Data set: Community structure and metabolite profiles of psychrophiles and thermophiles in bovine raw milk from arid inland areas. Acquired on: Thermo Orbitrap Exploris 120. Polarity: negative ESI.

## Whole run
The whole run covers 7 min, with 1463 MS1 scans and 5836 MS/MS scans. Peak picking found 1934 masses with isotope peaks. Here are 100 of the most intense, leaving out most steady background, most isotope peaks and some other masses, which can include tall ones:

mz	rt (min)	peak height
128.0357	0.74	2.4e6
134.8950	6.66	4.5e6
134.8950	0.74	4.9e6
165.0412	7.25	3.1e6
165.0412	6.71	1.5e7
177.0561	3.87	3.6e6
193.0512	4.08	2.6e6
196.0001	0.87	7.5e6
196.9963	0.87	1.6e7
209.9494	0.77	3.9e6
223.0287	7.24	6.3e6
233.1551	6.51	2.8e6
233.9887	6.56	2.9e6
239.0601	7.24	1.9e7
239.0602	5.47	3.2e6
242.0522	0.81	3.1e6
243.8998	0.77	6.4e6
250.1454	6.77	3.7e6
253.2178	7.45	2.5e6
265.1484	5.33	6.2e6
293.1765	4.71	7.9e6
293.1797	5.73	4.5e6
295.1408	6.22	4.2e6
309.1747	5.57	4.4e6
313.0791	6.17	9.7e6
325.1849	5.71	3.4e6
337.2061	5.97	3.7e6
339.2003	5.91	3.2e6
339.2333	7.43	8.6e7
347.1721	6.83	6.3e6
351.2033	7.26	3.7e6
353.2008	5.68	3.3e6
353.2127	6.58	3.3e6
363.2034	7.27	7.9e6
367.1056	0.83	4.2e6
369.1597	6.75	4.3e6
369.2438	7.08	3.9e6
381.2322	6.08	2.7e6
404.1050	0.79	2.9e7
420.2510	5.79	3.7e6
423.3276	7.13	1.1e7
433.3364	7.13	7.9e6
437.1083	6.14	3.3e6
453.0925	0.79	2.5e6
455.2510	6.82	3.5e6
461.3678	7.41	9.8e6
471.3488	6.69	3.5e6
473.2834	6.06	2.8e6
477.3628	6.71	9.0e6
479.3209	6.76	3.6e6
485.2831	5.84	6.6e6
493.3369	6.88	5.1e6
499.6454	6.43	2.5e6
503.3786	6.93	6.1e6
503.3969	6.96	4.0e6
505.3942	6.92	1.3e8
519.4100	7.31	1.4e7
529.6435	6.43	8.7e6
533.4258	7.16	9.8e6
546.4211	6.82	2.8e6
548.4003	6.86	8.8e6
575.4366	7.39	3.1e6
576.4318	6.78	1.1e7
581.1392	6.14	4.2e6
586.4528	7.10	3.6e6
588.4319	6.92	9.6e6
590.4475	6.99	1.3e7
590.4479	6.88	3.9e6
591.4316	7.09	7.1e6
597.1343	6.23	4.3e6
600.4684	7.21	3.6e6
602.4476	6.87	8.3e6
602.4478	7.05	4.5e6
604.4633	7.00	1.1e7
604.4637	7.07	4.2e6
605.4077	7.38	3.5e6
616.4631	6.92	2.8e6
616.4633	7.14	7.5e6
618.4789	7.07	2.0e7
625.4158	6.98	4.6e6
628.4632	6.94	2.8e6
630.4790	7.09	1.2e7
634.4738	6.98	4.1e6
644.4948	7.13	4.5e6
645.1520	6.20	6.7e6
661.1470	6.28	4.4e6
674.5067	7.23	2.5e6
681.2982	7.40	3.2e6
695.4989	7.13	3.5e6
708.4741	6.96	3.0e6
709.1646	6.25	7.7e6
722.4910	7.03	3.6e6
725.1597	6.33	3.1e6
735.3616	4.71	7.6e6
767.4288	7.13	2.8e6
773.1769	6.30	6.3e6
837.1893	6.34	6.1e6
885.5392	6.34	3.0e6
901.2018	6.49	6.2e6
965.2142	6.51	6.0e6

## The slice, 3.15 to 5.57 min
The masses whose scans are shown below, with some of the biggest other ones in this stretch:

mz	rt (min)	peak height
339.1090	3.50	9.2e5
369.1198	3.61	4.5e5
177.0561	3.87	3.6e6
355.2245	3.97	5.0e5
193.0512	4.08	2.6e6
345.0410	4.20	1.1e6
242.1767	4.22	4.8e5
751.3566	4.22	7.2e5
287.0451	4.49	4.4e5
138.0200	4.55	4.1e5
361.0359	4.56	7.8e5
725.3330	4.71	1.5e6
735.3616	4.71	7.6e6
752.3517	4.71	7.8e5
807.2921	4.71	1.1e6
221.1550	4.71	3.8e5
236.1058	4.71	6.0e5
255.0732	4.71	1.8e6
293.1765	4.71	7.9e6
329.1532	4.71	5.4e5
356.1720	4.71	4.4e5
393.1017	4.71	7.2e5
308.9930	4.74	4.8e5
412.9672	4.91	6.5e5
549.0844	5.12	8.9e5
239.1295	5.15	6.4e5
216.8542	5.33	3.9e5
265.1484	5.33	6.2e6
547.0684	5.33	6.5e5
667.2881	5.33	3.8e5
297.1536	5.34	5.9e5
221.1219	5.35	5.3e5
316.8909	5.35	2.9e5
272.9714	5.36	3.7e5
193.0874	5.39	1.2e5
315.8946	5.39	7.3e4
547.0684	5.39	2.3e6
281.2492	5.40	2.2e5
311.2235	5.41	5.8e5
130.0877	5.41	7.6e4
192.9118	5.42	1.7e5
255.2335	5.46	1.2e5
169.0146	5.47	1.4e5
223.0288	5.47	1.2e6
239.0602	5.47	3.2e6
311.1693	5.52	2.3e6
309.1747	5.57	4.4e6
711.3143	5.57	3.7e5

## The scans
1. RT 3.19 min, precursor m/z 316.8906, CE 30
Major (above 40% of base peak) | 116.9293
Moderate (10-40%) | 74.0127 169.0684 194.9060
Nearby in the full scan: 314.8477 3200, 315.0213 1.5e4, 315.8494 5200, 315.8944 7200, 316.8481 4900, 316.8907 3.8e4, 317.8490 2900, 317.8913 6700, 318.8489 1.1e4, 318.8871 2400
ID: Reads as inorganic or metal-containing ion.

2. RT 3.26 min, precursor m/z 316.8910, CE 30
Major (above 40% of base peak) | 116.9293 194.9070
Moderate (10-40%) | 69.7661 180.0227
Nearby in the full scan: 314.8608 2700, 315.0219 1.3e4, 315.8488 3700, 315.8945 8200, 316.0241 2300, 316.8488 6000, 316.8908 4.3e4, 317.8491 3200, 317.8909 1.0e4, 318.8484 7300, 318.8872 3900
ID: Reads as inorganic or metal-containing ion. This scan alone may not settle the call.

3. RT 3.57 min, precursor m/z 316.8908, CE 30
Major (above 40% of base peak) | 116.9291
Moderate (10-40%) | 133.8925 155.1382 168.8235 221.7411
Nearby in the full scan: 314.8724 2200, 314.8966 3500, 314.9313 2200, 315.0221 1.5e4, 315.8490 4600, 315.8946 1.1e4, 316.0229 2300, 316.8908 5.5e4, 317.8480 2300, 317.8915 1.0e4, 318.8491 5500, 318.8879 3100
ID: Reads as inorganic or metal-containing ion.

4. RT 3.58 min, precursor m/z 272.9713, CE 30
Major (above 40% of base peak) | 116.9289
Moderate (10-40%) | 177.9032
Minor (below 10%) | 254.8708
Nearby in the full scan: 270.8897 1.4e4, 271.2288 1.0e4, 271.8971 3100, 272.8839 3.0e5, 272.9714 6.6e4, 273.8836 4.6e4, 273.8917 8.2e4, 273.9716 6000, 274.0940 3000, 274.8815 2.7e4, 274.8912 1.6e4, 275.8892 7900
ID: Reads as inorganic or metal-containing ion. The spectrum may be mixed.

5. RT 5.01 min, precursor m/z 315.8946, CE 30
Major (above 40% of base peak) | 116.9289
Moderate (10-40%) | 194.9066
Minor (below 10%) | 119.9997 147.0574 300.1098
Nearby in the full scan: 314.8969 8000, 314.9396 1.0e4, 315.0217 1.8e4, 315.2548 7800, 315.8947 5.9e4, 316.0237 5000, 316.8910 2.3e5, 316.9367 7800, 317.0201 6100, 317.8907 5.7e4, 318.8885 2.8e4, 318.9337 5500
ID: Reads as inorganic or metal-containing ion.

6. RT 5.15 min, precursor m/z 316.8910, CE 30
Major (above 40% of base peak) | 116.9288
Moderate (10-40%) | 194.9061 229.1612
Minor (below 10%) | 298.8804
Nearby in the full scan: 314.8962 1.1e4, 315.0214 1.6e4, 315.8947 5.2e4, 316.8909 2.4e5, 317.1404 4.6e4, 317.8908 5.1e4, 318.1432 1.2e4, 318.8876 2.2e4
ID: Reads as inorganic or metal-containing ion.

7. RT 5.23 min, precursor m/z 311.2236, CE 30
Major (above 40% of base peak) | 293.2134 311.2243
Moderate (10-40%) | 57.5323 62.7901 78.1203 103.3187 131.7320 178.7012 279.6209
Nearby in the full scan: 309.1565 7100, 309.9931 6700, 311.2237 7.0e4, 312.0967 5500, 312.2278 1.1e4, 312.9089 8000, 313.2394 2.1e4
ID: Composition C18H31O4-; not identified further. This scan alone may not settle the call. Much of the strong signal is not assigned to this ion.

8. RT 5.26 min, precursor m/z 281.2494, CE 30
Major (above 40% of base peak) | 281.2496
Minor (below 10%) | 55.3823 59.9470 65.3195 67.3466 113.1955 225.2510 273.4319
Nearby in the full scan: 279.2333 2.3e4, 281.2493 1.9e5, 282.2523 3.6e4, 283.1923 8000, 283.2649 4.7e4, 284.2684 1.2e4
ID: Composition C18H33O2-; not identified further. This scan alone may not settle the call.

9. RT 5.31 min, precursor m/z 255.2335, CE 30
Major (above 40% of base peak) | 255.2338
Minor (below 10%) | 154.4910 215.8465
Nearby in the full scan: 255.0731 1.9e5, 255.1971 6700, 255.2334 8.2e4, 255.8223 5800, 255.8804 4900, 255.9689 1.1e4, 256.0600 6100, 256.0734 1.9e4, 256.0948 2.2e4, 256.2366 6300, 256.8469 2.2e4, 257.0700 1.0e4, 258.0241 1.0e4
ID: Ion formula probably C16H31O2-. This scan alone may not settle the call. The spectrum may be mixed.

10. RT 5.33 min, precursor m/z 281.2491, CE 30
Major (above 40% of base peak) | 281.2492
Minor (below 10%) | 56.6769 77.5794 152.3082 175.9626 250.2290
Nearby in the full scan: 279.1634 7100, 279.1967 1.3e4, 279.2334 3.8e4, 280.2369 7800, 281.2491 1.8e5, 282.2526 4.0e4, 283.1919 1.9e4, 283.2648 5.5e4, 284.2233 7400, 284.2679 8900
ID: Ion formula probably C18H33O2-. This scan alone may not settle the call.

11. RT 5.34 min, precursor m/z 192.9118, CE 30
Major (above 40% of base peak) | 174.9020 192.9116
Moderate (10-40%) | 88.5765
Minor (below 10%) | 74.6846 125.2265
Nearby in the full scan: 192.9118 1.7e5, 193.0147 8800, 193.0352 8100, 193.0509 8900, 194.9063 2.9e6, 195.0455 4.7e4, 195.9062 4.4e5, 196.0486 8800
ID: Reads as inorganic or metal-containing ion. This scan alone may not settle the call.

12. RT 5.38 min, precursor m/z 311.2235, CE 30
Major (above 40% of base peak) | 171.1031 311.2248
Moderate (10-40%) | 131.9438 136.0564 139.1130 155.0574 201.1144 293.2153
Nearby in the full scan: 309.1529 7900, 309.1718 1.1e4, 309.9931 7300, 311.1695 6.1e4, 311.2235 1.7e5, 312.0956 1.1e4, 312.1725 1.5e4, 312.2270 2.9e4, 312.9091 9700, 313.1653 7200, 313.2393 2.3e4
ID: Composition C18H31O4-; not identified further.
Peaks: 311.2248 = C18H31O4- precursor; 201.1144 = C10H17O4-; 171.1031 = C9H15O3-; 139.1130 = C9H15O-

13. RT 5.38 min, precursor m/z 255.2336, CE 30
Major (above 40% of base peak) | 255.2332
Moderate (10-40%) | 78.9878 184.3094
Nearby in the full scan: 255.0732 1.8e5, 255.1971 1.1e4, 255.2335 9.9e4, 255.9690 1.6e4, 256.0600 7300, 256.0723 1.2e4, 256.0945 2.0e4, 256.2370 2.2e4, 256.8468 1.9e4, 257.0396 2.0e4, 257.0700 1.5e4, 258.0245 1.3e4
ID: Ion formula probably C16H31O2-. This scan alone may not settle the call. The spectrum may be mixed.

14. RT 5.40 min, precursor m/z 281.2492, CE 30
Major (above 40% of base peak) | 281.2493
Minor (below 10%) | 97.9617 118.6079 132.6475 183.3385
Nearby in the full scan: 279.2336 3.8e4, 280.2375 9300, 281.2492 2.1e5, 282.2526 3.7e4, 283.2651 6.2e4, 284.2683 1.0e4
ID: Composition C18H33O2-; not identified further. This scan alone may not settle the call.

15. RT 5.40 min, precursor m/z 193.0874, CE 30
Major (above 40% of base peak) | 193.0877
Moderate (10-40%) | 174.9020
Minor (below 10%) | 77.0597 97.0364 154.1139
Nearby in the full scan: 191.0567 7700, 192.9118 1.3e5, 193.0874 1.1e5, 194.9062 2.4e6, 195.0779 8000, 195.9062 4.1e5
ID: Ion formula probably C11H13O3-. The spectrum may be mixed.

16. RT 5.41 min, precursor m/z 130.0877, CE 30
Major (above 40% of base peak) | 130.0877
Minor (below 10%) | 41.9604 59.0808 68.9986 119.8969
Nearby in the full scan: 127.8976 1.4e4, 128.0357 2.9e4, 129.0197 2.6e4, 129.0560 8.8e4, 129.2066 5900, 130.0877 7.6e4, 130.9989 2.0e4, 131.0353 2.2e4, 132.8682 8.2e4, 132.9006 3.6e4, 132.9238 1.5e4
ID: Likely formula C6H13NO2 ([M-H]-, ion C6H12NO2-).

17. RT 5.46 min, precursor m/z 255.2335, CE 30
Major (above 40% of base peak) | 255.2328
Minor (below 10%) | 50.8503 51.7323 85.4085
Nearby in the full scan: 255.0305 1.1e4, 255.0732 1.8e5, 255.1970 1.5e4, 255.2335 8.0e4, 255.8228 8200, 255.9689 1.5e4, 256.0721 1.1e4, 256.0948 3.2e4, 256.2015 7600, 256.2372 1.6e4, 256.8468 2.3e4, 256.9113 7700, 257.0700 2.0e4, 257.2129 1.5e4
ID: Ion formula probably C16H31O2-. This scan alone may not settle the call. The spectrum may be mixed.

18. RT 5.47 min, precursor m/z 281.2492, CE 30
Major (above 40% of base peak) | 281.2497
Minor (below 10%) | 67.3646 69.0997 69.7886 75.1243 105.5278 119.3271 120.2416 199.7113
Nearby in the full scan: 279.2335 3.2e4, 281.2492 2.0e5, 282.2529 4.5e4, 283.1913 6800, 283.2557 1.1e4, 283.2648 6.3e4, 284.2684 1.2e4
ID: Ion formula probably C18H33O2-. This scan alone may not settle the call.

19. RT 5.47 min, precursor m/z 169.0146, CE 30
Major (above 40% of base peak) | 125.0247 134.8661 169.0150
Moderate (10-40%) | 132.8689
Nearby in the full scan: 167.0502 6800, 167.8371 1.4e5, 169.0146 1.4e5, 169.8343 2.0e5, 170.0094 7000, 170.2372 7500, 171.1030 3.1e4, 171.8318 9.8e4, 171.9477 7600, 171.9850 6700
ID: Tentatively Gallic acid, O=C(O)c1cc(O)c(O)c(O)c1 (C7H6O5, [M-H]-).

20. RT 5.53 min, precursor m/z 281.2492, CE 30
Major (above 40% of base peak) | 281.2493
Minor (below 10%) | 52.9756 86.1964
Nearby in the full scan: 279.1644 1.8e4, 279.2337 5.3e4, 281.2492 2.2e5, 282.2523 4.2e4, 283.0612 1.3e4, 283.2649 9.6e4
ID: Ion formula probably C18H33O2-. This scan alone may not settle the call.

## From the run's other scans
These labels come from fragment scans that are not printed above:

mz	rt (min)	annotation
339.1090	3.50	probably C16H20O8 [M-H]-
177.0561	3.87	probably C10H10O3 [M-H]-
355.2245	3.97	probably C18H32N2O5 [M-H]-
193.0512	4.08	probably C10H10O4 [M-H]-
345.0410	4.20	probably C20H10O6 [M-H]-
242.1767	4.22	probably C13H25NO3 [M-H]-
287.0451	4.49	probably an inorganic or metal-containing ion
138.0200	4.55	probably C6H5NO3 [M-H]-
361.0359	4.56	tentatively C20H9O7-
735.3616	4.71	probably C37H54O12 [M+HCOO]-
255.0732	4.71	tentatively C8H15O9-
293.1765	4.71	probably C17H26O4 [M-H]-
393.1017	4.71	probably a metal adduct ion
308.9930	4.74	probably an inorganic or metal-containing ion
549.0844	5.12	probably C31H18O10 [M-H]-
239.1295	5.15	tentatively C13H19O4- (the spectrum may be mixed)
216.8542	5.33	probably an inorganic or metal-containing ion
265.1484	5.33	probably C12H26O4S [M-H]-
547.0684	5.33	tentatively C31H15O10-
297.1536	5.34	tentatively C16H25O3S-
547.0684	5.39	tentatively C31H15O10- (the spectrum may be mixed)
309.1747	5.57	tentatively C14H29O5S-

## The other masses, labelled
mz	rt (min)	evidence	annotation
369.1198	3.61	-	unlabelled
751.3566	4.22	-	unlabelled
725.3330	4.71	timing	probably [M+Cl]- of the molecule that gives 735.3616 (C37H54O12)
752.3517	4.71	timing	probably [M+NO3]- of the molecule that gives 735.3616 (C37H54O12)
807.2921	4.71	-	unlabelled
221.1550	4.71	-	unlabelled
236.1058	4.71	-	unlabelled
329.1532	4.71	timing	probably [M+Cl]- of the molecule that gives 293.1765 (C17H26O4)
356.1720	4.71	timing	probably [M+NO3]- of the molecule that gives 293.1765 (C17H26O4)
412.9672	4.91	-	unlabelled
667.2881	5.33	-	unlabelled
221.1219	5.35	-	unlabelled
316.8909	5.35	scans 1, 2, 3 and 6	probably an inorganic or metal-containing ion
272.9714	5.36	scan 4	probably an inorganic or metal-containing ion
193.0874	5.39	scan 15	tentatively C11H13O3- (the spectrum may be mixed)
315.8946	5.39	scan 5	probably an inorganic or metal-containing ion
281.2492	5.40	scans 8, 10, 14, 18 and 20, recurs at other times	probably C18H33O2- (perhaps background, or a peak's tail)
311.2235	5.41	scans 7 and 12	probably C18H31O4- (the spectrum may be mixed)
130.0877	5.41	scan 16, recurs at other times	probably C6H13NO2 [M-H]- (perhaps background, or a peak's tail)
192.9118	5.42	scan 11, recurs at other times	probably an inorganic or metal-containing ion (perhaps background, or a peak's tail)
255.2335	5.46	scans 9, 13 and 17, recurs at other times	tentatively C16H31O2- (the spectrum may be mixed) (perhaps background, or a peak's tail)
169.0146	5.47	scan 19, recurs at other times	tentatively Gallic acid, C7H6O5 [M-H]- (perhaps background, or a peak's tail)
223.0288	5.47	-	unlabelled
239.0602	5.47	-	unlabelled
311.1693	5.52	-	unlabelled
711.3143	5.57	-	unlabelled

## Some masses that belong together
- At 4.71 min, 3 masses probably come from one molecule, C37H54O12: 735.3616 [M+HCOO]-, 725.3330 [M+Cl]- and 752.3517 [M+NO3]-.
- At 4.71 min, 3 masses probably come from one molecule, C17H26O4: 293.1765 [M-H]-, 329.1532 [M+Cl]- and 356.1720 [M+NO3]-.